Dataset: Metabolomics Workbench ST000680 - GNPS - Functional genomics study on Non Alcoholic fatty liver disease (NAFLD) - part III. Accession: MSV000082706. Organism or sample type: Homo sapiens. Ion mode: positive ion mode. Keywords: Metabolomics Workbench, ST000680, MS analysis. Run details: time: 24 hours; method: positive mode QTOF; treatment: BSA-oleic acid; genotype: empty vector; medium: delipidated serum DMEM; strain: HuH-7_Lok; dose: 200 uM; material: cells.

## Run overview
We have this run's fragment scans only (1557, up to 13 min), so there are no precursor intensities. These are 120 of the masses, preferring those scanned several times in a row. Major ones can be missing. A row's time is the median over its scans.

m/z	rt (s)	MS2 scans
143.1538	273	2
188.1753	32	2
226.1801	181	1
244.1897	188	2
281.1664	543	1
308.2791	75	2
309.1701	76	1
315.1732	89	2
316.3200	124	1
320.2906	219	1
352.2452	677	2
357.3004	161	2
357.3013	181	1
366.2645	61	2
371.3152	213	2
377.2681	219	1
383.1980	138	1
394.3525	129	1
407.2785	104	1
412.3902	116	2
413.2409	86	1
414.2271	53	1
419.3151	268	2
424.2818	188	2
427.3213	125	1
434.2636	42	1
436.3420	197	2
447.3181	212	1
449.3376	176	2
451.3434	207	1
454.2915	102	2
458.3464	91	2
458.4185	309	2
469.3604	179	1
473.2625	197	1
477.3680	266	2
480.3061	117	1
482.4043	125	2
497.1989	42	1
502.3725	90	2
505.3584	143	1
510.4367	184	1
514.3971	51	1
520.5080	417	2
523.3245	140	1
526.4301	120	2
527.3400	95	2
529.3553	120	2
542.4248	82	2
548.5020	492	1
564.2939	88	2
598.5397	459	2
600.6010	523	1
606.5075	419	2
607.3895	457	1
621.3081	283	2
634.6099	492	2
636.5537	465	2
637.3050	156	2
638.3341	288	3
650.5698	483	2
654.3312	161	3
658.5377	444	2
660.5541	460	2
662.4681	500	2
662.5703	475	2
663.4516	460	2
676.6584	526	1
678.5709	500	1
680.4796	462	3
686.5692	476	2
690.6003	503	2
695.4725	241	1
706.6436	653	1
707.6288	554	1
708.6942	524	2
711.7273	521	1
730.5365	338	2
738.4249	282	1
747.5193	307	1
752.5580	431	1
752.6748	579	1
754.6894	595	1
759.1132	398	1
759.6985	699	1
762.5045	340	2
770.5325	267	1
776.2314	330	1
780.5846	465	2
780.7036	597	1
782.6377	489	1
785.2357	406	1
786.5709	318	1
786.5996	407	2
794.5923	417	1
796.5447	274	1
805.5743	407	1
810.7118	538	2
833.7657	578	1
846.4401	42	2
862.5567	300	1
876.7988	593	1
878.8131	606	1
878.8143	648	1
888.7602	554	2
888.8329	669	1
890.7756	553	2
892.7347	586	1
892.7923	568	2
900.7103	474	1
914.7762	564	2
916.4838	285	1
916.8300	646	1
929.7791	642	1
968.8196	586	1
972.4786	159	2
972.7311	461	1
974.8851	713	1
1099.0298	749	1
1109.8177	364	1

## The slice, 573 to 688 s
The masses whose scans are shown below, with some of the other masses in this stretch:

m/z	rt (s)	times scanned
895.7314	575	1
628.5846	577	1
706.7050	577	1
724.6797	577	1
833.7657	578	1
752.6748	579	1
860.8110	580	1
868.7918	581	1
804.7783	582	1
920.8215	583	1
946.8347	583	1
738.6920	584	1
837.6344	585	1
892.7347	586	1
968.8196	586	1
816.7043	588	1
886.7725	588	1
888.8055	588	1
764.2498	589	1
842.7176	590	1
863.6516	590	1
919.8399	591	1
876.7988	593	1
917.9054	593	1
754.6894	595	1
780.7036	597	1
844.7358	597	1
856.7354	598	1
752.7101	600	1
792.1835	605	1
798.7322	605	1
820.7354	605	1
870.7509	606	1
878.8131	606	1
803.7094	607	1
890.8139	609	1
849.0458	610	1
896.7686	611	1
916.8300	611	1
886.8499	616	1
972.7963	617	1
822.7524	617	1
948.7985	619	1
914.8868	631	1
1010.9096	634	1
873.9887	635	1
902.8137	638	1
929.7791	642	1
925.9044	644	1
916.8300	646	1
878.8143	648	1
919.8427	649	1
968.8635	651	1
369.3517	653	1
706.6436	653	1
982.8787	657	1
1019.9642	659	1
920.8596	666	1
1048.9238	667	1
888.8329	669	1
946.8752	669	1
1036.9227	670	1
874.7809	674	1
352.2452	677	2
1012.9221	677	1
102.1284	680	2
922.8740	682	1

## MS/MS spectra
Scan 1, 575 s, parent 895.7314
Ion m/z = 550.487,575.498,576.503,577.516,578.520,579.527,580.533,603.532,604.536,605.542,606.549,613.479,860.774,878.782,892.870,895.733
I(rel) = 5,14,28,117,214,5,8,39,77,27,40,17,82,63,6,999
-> Best ion formula, uncertain: C55H100NaO7+.
Peak formulas, by exact mass: 575.498: C35H68NaO4+ | 895.733: precursor

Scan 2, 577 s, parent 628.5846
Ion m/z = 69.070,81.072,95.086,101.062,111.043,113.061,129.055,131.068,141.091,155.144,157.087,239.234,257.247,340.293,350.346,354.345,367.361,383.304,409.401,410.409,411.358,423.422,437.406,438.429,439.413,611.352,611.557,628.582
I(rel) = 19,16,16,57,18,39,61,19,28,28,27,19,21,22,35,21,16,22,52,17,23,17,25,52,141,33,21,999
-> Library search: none. No confident formula. Losses from the precursor: NH3 to 611.557. Small ions: 155.144 C10H19O+, 113.061 C6H9O2+, 95.086 C7H11+, 69.070 C5H9+.

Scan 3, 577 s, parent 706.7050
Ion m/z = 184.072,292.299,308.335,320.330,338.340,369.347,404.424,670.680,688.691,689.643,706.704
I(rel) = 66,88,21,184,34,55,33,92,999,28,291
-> Best ion formula, uncertain: C46H92NO3+. This scan alone may not settle the call.

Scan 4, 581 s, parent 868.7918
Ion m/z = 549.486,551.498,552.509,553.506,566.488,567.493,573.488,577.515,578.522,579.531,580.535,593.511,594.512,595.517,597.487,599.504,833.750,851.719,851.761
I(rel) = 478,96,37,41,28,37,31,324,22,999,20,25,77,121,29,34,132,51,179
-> Best ion formula, uncertain: C53H106NO7+.
Peak formulas, by exact mass: 579.531: C37H71O4+

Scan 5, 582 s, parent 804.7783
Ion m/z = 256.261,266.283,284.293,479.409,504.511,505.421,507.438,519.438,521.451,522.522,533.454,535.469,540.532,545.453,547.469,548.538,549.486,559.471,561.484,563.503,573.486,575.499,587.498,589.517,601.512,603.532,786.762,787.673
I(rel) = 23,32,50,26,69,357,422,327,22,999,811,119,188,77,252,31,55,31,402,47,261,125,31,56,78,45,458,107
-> Best ion formula, uncertain: C52H102NO4+.

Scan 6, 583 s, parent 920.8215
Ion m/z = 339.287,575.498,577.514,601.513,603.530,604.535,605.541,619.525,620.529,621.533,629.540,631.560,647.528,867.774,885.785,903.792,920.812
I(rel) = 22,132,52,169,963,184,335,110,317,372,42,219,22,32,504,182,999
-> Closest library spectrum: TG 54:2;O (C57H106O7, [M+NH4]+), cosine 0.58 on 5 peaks; too weak to name it. No confident formula. Losses from the precursor: H2O + NH3 to 885.785.

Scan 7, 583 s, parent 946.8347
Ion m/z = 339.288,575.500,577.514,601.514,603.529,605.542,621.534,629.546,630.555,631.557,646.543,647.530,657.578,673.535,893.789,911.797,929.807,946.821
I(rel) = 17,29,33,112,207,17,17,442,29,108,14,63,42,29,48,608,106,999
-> Best ion formula, uncertain: C59H112NO7+.

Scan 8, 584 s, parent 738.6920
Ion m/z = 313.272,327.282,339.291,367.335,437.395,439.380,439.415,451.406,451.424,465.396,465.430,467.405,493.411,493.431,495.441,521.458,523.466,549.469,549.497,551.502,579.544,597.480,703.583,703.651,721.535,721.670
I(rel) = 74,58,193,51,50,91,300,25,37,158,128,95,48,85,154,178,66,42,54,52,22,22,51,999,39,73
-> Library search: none. Formula candidates: C46H92NO5+ 0.39.

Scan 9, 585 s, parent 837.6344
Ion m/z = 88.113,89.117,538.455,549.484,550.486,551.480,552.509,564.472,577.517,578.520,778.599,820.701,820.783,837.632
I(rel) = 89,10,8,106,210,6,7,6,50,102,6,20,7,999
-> Best ion formula, uncertain: C51H90KO6+.
Peak formulas, by exact mass: 549.484: C35H65O4+ | 550.486: C37H67K+• | 577.517: C37H69O4+ | 578.520: C39H71K+• | 837.632: precursor

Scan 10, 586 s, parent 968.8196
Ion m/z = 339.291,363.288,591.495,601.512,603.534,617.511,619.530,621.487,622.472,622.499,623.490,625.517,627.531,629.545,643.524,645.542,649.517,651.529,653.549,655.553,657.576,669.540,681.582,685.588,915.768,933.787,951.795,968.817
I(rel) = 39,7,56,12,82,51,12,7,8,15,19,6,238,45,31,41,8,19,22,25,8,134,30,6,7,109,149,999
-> Best ion formula, uncertain: C59H111NNaO7+. Another ion of the same compound would help confirm this.
Peak formulas, by exact mass: 339.291: C21H39O3+ | 601.512: C37H70NaO4+ | 622.499: C35H69NNaO6+ | 623.490: C37H67O7+ | 629.545: C39H74NaO4+ | 643.524: C39H72NaO5+ | 651.529: C41H72NaO4+ | 653.549: C41H74NaO4+ | 655.553: C39H75O7+ | 669.540: C41H74NaO5+ | 681.582: C43H78NaO4+ | 951.795: C59H108NaO7+ | 968.817: precursor

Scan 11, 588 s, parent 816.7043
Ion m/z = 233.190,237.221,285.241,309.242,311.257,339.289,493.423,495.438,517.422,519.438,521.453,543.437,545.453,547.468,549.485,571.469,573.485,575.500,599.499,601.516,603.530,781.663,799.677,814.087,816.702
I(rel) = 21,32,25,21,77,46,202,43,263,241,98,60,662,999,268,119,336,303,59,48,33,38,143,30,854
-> triacylglycerol; TG 48:4; C51H90O6; [M+NH4]+. Sum composition; the individual chains are not resolved.
Peak formulas, by exact mass: 311.257: C19H35O3+ | 339.289: C21H39O3+ | 493.423: C31H57O4+ | 495.438: C31H59O4+ | 517.422: C33H57O4+ | 519.438: C33H59O4+ | 521.453: C33H61O4+ | 545.453: C35H61O4+ | 547.468: C35H63O4+ | 549.485: C35H65O4+ | 571.469: C37H63O4+ | 573.485: C37H65O4+ | 575.500: C37H67O4+ | 601.516: C39H69O4+ | 799.677: C51H91O6+ | 816.702: precursor

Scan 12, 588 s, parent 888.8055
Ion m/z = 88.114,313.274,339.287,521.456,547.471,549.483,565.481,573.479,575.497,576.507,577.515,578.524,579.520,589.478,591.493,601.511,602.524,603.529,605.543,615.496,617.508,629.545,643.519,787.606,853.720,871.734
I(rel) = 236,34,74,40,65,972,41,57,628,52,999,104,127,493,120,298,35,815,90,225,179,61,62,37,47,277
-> Best ion formula, uncertain: C56H106NO6+. This scan alone may not settle the call.

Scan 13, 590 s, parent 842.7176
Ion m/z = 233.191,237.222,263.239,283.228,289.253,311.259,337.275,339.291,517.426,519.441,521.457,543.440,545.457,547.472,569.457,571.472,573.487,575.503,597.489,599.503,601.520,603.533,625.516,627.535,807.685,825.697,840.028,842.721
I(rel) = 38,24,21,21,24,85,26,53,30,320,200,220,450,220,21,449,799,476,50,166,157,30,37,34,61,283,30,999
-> Lipid: TG 50:5 (C53H92O6, [M+NH4]+).
Peak formulas, by exact mass: 311.259: C19H35O3+ | 339.291: C21H39O3+ | 519.441: C33H59O4+ | 521.457: C33H61O4+ | 543.440: C35H59O4+ | 545.457: C35H61O4+ | 547.472: C35H63O4+ | 571.472: C37H63O4+ | 573.487: C37H65O4+ | 575.503: C37H67O4+ | 597.489: C39H65O4+ | 599.503: C39H67O4+ | 601.520: C39H69O4+ | 625.516: C41H69O4+ | 627.535: C41H71O4+ | 807.685: C53H91O5+ | 825.697: C53H93O6+ | 842.721: precursor

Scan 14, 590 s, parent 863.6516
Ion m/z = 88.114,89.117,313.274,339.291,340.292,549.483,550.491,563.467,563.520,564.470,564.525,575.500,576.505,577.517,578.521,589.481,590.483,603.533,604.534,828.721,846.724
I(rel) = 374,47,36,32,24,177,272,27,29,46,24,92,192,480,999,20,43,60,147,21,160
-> Elutes with scan 13, and together they fit one molecule, C53H92O6, as [M+NH4]+ there and [M+K]+ here. That would make the ion C53H92KO6+.
Peak formulas, by exact mass: 549.483: C37H66K+ | 575.500: C37H67O4+ | 576.505: C39H69K+• | 577.517: C37H69O4+ | 578.521: C39H71K+• | 603.533: C39H71O4+ | 604.534: C41H73K+•

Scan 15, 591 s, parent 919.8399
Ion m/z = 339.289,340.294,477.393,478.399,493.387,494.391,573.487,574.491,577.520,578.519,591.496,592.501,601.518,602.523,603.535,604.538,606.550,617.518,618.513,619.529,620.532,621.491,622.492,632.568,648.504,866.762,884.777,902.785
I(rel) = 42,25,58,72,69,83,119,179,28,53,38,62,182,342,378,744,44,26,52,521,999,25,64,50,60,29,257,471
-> Best ion formula, uncertain: C57H111N2O6+. Another ion of the same compound would help confirm this.
Peak formulas, by exact mass: 339.289: C21H39O3+ | 477.393: C30H53O4+ | 493.387: C30H53O5+ | 601.518: C34H69N2O6+ | 603.535: C39H71O4+ | 619.529: C39H71O5+

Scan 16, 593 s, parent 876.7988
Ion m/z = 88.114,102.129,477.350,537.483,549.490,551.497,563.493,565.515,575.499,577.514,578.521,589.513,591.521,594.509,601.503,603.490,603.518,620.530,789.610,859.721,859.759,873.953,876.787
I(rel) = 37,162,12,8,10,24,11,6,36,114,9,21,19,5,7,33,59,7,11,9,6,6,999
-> Best ion formula, uncertain: C55H106NO6+. This scan alone may not settle the call.

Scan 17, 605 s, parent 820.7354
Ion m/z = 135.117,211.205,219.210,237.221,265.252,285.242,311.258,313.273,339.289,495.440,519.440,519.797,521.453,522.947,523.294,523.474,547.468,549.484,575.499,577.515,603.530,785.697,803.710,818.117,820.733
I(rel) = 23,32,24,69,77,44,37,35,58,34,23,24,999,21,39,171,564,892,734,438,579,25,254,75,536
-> Level 3: TG 48:2 | C51H94O6 | [M+NH4]+.
Peak formulas, by exact mass: 237.221: C16H29O+ | 265.252: C18H33O+ | 285.242: C17H33O3+ | 339.289: C21H39O3+ | 521.453: C33H61O4+ | 523.474: C33H63O4+ | 547.468: C35H63O4+ | 549.484: C35H65O4+ | 603.530: C39H71O4+ | 803.710: C51H95O6+ | 820.733: precursor

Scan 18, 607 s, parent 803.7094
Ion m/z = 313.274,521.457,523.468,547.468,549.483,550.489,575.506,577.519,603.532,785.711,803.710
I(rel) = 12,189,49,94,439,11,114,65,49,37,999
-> Comes out with scan 17, and together they fit one molecule, C51H94O6, as [M+NH4]+ there and [M+H]+ here. The ion is then C51H95O6+.

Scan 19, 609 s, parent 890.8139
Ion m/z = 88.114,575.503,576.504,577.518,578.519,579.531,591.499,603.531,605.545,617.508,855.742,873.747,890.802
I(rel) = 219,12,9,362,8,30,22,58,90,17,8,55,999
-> Ion formula C56H108NO6+; adduct and structure open. Likely class: Glycerolipids. This scan alone may not settle the call.
Peak formulas, by exact mass: 577.518: C37H69O4+ | 579.531: C37H71O4+ | 591.499: C37H67O5+ | 603.531: C39H71O4+

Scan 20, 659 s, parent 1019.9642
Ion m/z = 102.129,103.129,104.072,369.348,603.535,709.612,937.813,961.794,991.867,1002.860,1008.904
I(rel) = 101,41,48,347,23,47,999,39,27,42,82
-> Best ion formula, uncertain: C64H127N2O6+. Another ion of the same compound would help confirm this.

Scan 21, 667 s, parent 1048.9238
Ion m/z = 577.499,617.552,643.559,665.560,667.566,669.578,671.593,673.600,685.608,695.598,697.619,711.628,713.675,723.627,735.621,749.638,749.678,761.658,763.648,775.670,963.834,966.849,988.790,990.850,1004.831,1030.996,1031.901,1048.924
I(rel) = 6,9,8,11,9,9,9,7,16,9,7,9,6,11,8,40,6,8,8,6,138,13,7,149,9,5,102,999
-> Best ion formula, uncertain: C68H122NO6+. Likely class: Glycerolipids.
Peak formulas, by exact mass: 577.499: C40H65O2+ | 617.552: C40H73O4+ | 667.566: C44H75O4+ | 669.578: C44H77O4+ | 671.593: C44H79O4+ | 685.608: C45H81O4+ | 695.598: C46H79O4+ | 711.628: C47H83O4+ | 723.627: C48H83O4+ | 963.834: C63H111O6+ | 966.849: C62H112NO6+ | 990.850: C64H112NO6+ | 1031.901: C68H119O6+ | 1048.924: precursor

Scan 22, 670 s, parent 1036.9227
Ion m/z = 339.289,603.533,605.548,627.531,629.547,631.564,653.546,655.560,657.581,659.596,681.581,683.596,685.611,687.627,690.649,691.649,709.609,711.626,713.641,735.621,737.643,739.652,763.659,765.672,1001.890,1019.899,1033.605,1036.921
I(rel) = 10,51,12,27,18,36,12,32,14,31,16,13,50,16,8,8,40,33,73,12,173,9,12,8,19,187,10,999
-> Best ion formula, uncertain: C67H122NO6+.
Peak formulas, by exact mass: 339.289: C21H39O3+ | 603.533: C39H71O4+ | 605.548: C39H73O4+ | 627.531: C41H71O4+ | 629.547: C41H73O4+ | 631.564: C41H75O4+ | 653.546: C43H73O4+ | 657.581: C43H77O4+ | 659.596: C43H79O4+ | 681.581: C45H77O4+ | 683.596: C45H79O4+ | 685.611: C45H81O4+ | 687.627: C45H83O4+ | 709.609: C47H81O4+ | 711.626: C47H83O4+ | 713.641: C47H85O4+ | 737.643: C49H85O4+ | 763.659: C51H87O4+ | 765.672: C51H89O4+ | 1001.890: C67H117O5+ | 1019.899: C67H119O6+ | 1036.921: precursor

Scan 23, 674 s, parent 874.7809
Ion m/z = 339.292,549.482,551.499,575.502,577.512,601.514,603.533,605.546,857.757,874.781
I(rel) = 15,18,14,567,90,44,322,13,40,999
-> triacylglycerol; TG 52:3; C55H100O6; [M+NH4]+.
Peak formulas, by exact mass: 575.502: C37H67O4+ | 603.533: C39H71O4+ | 857.757: C55H101O6+ | 874.781: precursor

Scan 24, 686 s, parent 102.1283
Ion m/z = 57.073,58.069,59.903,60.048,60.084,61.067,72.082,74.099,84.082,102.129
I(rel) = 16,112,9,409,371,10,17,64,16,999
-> Best ion formula, uncertain: C6H16N+.

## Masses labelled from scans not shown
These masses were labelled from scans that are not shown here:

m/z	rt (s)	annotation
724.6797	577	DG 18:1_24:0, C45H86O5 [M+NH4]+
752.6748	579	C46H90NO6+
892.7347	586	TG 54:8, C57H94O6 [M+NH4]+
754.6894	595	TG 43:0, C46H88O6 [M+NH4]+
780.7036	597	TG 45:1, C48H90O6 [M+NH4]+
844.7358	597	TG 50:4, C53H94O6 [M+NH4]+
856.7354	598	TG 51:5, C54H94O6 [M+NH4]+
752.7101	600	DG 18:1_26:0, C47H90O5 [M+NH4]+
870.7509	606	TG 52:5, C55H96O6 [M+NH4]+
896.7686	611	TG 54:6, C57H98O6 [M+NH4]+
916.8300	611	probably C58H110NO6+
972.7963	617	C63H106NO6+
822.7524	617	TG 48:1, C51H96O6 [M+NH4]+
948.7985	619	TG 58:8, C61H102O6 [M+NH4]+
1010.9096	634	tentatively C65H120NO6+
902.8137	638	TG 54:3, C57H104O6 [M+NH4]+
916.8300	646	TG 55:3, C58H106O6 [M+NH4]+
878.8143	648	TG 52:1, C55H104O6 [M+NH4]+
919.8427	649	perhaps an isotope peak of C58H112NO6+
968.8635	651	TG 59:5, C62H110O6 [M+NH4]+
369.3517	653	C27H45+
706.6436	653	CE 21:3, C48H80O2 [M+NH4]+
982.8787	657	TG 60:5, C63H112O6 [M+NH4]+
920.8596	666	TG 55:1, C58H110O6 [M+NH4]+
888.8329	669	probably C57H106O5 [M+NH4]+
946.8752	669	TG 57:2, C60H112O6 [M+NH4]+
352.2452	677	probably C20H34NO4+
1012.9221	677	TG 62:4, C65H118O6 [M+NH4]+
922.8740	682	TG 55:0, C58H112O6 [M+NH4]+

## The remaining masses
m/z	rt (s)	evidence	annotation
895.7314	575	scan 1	tentatively C55H100NaO7+
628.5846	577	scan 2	unassigned
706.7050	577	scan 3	tentatively C46H92NO3+
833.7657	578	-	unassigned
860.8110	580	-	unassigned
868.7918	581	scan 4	tentatively C53H106NO7+
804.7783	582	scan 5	tentatively C52H102NO4+
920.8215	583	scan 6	unassigned
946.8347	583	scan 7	tentatively C59H112NO7+
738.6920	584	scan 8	unassigned
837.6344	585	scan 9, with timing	probably [M+K]+ of the molecule that gives 816.7043 (TG 48:4)
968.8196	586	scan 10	tentatively C59H111NNaO7+
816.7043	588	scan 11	TG 48:4, C51H90O6 [M+NH4]+
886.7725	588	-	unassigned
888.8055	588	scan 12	tentatively C56H106NO6+
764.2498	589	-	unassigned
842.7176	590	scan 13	TG 50:5, C53H92O6 [M+NH4]+
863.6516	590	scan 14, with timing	probably [M+K]+ of the molecule that gives 842.7176 (TG 50:5)
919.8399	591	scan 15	tentatively C57H111N2O6+
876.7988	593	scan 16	tentatively C55H106NO6+
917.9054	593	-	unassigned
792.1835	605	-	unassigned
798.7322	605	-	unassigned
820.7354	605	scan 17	TG 48:2, C51H94O6 [M+NH4]+
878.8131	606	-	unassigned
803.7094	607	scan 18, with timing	probably [M+H]+ of the molecule that gives 820.7354 (TG 48:2)
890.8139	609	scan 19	probably C56H108NO6+
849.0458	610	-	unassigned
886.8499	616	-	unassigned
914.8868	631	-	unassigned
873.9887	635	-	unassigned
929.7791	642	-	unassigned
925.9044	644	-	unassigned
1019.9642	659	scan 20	tentatively C64H127N2O6+
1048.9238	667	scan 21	tentatively C68H122NO6+
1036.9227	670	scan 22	tentatively C67H122NO6+
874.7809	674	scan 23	TG 52:3, C55H100O6 [M+NH4]+
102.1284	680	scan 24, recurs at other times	tentatively C6H16N+ (perhaps background, or a peak's tail)

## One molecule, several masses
- At 588 s, 2 masses probably come from one molecule, TG 48:4 (C51H90O6): 816.7043 [M+NH4]+ and 837.6344 [M+K]+.
- At 590 s, 2 masses probably come from one molecule, TG 50:5 (C53H92O6): 842.7176 [M+NH4]+ and 863.6516 [M+K]+.
- At 605 s, 2 masses probably come from one molecule, TG 48:2 (C51H94O6): 820.7354 [M+NH4]+ and 803.7094 [M+H]+.